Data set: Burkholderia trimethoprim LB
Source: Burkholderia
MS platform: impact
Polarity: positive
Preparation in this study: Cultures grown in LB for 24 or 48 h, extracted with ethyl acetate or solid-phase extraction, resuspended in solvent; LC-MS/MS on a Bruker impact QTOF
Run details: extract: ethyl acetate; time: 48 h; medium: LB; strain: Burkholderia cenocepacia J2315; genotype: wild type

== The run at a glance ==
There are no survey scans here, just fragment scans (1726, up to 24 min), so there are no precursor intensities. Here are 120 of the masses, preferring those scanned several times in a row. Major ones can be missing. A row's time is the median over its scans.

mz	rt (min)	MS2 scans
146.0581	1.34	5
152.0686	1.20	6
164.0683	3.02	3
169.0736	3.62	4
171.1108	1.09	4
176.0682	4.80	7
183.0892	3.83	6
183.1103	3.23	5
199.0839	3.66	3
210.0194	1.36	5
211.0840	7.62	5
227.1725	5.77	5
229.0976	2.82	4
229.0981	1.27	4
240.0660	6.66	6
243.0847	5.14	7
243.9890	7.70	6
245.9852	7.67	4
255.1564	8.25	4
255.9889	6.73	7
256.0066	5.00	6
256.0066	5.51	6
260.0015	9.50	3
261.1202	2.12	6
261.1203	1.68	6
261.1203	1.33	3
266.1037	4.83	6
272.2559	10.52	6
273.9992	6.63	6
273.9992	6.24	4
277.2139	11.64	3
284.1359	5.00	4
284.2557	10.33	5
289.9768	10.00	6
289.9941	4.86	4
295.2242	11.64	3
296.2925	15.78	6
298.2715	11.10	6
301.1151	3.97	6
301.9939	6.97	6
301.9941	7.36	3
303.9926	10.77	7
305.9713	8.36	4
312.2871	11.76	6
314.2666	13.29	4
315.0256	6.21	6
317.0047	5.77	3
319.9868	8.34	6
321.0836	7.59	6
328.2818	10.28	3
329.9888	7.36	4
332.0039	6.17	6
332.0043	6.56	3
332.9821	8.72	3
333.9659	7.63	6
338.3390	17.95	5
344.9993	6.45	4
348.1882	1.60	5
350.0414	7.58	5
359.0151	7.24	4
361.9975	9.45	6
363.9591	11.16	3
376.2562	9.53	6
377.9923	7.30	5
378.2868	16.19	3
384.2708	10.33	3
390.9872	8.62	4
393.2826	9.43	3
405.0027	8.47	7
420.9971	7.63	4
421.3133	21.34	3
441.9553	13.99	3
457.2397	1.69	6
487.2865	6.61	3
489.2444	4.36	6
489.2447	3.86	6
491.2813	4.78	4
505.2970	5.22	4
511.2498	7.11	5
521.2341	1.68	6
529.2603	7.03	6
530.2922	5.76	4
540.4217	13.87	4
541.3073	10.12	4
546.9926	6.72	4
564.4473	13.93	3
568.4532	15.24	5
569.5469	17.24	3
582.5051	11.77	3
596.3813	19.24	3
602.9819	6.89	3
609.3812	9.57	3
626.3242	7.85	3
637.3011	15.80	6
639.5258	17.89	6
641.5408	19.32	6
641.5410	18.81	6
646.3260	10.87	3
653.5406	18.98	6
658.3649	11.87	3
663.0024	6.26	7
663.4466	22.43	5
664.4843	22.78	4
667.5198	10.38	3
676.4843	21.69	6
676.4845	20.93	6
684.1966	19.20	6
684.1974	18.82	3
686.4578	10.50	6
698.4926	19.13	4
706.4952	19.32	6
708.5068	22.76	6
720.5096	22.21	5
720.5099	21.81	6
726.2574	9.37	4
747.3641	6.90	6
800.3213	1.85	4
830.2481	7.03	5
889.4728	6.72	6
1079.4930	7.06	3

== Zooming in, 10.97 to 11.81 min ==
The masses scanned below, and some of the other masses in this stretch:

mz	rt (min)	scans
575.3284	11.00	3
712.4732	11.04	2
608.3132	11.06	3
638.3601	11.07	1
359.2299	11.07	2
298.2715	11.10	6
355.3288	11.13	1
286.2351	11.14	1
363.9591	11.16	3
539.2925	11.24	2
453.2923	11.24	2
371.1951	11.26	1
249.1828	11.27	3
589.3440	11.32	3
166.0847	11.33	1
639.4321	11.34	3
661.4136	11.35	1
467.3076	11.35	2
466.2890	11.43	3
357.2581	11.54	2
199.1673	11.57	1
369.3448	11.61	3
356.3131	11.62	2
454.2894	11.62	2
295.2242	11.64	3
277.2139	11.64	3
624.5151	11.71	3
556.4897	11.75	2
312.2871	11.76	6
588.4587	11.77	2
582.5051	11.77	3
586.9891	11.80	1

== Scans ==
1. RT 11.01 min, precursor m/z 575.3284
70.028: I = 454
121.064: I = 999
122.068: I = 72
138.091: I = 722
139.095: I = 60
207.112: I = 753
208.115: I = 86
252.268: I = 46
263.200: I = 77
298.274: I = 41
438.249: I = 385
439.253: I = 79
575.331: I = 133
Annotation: Small ions: 138.091 C8H12NO+, 121.064 C8H9O+, 70.028 C3H4NO+.

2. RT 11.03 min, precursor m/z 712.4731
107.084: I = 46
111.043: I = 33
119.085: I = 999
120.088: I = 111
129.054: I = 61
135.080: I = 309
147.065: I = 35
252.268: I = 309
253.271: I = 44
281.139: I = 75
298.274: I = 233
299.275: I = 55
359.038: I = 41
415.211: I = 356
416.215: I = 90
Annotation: Small ions: 129.054 C6H9O3+, 119.085 C9H11+.

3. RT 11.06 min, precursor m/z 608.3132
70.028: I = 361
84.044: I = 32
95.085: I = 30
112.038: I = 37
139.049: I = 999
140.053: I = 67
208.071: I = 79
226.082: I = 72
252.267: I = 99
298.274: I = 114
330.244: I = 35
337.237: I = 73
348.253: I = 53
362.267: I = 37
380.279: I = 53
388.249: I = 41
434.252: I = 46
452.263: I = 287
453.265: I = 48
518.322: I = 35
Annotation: Small ions: 139.049 C6H7N2O2+, 70.028 C3H4NO+. Candidate ion formulas, none certain: C30H46N3O10+ 0.15.

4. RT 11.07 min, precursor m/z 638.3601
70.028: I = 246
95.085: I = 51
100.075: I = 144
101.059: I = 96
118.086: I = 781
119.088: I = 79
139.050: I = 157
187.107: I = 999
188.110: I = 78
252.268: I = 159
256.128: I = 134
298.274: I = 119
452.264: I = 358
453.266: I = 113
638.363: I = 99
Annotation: Small ions: 139.050 C6H7N2O2+, 118.086 C5H12NO2+, 95.085 C7H11+, 70.028 C3H4NO+.

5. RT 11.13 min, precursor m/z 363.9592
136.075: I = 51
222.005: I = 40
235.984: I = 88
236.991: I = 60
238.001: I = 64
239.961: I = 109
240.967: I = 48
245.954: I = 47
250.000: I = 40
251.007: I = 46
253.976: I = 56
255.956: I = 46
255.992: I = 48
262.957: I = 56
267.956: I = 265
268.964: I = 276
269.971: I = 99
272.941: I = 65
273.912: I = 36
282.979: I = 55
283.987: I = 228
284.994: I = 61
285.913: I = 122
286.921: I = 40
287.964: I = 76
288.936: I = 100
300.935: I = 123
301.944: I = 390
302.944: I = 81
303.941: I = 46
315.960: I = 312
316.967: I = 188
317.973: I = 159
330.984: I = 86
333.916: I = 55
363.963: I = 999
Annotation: Reads as inorganic or metal-containing ion.

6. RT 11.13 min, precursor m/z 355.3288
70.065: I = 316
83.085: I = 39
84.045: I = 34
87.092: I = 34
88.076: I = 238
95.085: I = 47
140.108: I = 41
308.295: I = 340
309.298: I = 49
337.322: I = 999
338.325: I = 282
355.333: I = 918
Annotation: C21H43N2O2+; most likely C21H42N2O2 as [M+H]+. No structure assigned.
Annotated peaks:
- 355.333 = precursor
- 337.322 = C21H41N2O+ loss of H2O
- 308.295 = C20H38NO+ loss of CH5NO
- 95.085 = C7H11+
- 88.076 = C4H10NO+
- 70.065 = C4H8N+

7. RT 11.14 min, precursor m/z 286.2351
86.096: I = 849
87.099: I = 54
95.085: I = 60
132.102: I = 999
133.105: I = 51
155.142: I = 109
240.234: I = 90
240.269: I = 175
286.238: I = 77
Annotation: Tentatively 2-(decanoylamino)hexanoic acid, CCCCCCCCCC(=O)NC(CCCC)C(=O)O or a related isomer (C16H31NO3, [M+H]+). Likely class: Carboxylic acids and derivatives.
Annotated peaks:
- 286.238 = precursor
- 155.142 = C10H19O+
- 132.102 = C6H14NO2+
- 95.085 = C7H11+
- 86.096 = C5H12N+

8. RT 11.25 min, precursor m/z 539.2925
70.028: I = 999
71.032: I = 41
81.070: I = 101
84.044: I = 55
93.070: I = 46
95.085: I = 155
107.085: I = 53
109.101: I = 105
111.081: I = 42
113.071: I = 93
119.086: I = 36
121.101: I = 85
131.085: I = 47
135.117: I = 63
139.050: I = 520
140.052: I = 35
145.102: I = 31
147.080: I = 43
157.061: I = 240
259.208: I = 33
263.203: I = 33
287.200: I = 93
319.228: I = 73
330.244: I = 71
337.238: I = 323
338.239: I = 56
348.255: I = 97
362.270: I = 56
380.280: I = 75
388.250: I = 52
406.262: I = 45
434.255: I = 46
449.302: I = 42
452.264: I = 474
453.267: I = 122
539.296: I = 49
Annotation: Tentative composition C27H43N2O9+.
Annotated peaks:
- 539.296 = precursor
- 452.264 = C24H38NO7+ loss of C3H5NO2
- 380.280 = C22H38NO4+
- 337.238 = C20H33O4+
- 287.200 = C19H27O2+
- 157.061 = C6H9N2O3+
- 147.080 = C10H11O+
- 139.050 = C6H7N2O2+
- 135.117 = C10H15+
- 131.085 = C10H11+
- 121.101 = C9H13+
- 113.071 = C5H9N2O+
- 111.081 = C7H11O+
- 109.101 = C8H13+
- 107.085 = C8H11+
- 95.085 = C7H11+
- 93.070 = C7H9+
- 84.044 = C4H6NO+
- 81.070 = C6H9+
- 70.028 = C3H4NO+

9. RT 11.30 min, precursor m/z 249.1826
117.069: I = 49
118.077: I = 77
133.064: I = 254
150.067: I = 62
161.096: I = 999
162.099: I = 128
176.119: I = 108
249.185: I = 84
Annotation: C16H25O2+; most likely C16H24O2 as [M+H]+. No structure assigned. Likely class: Organooxygen compounds.
Annotated peaks:
- 249.185 = precursor
- 176.119 = C12H16O+•
- 161.096 = C11H13O+ loss of C5H12O
- 133.064 = C9H9O+
- 117.069 = C9H9+

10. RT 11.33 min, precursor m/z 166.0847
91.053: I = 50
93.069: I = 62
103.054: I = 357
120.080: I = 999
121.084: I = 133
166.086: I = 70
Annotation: [M+H]+ of C9H11NO2; best candidate, uncertain: Phenylalanine, NC(Cc1ccccc1)C(=O)O.
Annotated peaks:
- 166.086 = precursor
- 120.080 = C8H10N+ loss of CH2O2
- 103.054 = C8H7+ loss of CH5NO2
- 93.069 = C7H9+ loss of C2H3NO2
- 91.053 = C7H7+ loss of C2H5NO2
Possible structures for C9H11NO2 [M+H]+ (probability):
- Phenylalanine, NC(Cc1ccccc1)C(=O)O: 0.50
- none of these: 0.50

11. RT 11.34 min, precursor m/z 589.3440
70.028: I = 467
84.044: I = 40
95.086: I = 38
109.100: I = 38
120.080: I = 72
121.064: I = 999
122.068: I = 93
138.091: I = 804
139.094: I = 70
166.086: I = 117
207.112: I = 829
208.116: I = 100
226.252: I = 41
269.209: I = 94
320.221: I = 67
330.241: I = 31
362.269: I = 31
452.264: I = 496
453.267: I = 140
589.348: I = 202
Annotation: Small ions: 138.091 C8H12NO+, 121.064 C8H9O+, 120.080 C8H10N+, 70.028 C3H4NO+.

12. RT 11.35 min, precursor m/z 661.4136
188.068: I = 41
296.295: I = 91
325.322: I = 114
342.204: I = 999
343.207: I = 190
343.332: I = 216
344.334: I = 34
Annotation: Ion formula C38H58N2NaO6+; adduct and structure open. Likely class: Carboxylic acids and derivatives.
Annotated peaks:
- 342.204 = C19H29NNaO3+
- 325.322 = C20H41N2O+
- 296.295 = C19H38NO+
- 188.068 = C9H11NNaO2+

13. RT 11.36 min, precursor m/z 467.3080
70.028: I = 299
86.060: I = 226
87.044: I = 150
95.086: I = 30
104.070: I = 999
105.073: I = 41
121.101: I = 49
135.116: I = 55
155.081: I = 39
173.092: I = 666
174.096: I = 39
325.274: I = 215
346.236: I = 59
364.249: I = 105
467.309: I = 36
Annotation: Candidate ion formulas, none certain: C25H43N2O6+ 0.74. If C25H43N2O6+: assigned ions: 364.249 C21H34NO4+, 346.236 C21H32NO3+, 325.274 C20H37O3+, 173.092 C7H13N2O3+, 135.116 C10H15+, 121.101 C9H13+, 104.070 C4H10NO2+, 87.044 C4H7O2+, 86.060 C4H8NO+, 70.028 C3H4NO+.

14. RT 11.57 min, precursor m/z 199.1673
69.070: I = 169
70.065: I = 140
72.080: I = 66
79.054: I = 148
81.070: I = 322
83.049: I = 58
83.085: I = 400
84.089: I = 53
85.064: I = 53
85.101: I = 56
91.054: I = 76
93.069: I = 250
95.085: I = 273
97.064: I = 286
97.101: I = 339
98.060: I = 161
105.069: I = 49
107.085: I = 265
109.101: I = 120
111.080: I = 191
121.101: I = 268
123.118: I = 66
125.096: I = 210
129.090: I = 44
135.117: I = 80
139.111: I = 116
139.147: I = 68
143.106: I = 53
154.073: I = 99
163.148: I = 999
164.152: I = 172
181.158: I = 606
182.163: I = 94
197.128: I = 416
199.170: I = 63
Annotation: Mass differences fit H2O to 181.158, 2 H2O to 163.148. Small ions: 143.106 C8H15O2+, 139.111 C9H15O+, 125.096 C8H13O+, 111.080 C7H11O+, 109.101 C8H13+, 97.101 C7H13+, 97.064 C6H9O+, 95.085 C7H11+, 83.085 C6H11+, 83.049 C5H7O+, 81.070 C6H9+.

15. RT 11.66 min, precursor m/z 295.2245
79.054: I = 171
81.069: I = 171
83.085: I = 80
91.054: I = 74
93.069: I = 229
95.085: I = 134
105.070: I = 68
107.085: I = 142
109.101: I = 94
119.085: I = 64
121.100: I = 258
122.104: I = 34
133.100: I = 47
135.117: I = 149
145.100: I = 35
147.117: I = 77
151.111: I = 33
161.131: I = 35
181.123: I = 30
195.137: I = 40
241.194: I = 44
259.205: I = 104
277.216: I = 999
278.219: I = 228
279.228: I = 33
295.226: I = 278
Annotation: Ion formula C18H31O3+; adduct and structure open.
Annotated peaks:
- 295.226 = precursor
- 277.216 = C18H29O2+ loss of H2O
- 259.205 = C18H27O+ loss of 2 H2O
- 241.194 = C18H25+ loss of 3 H2O
- 195.137 = C12H19O2+
- 147.117 = C11H15+
- 135.117 = C10H15+
- 133.100 = C10H13+
- 121.100 = C9H13+
- 119.085 = C9H11+
- 109.101 = C8H13+
- 107.085 = C8H11+
- 105.070 = C8H9+
- 95.085 = C7H11+
- 93.069 = C7H9+
- 91.054 = C7H7+
- 83.085 = C6H11+
- 81.069 = C6H9+
- 79.054 = C6H7+

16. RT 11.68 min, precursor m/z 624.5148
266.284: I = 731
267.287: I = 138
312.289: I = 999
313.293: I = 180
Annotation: Tentative composition C37H70NO6+.
Annotated peaks:
- 312.289 = C19H38NO2+
- 266.284 = C18H36N+

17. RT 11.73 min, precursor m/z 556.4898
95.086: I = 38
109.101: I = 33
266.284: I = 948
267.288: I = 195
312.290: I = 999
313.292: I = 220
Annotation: C33H66NO5+; most likely C33H65NO5 as [M+H]+. No structure assigned.
Annotated peaks:
- 312.290 = C19H38NO2+
- 266.284 = C18H36N+

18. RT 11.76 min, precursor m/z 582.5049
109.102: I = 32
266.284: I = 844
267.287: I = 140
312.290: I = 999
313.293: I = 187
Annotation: Ion formula C35H68NO5+; adduct and structure open.
Annotated peaks:
- 312.290 = C19H38NO2+
- 266.284 = C18H36N+

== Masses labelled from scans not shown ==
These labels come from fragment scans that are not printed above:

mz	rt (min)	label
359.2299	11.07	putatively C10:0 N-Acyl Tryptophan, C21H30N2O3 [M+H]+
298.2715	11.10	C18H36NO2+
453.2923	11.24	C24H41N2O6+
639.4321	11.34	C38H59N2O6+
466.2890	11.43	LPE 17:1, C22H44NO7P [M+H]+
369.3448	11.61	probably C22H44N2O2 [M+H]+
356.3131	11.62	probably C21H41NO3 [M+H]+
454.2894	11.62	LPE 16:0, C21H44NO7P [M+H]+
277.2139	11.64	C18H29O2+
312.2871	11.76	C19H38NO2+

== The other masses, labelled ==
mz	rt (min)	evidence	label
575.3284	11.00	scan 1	unknown
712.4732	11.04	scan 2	unknown
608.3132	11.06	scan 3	unknown
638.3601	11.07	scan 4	unknown
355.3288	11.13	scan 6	probably C21H42N2O2 [M+H]+
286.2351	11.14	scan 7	tentatively 2-(decanoylamino)hexanoic acid or an isomer, C16H31NO3 [M+H]+
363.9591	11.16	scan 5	probably an inorganic or metal-containing ion
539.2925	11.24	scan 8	tentatively C27H43N2O9+
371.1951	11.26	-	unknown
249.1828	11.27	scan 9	probably C16H24O2 [M+H]+
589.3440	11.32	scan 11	unknown
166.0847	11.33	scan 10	tentatively Phenylalanine, C9H11NO2 [M+H]+
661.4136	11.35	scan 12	C38H58N2NaO6+
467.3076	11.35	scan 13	unknown
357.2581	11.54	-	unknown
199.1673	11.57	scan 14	unknown
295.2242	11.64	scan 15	C18H31O3+
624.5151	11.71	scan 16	tentatively C37H70NO6+
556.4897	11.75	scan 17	probably C33H65NO5 [M+H]+
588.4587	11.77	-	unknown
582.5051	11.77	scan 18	C35H68NO5+
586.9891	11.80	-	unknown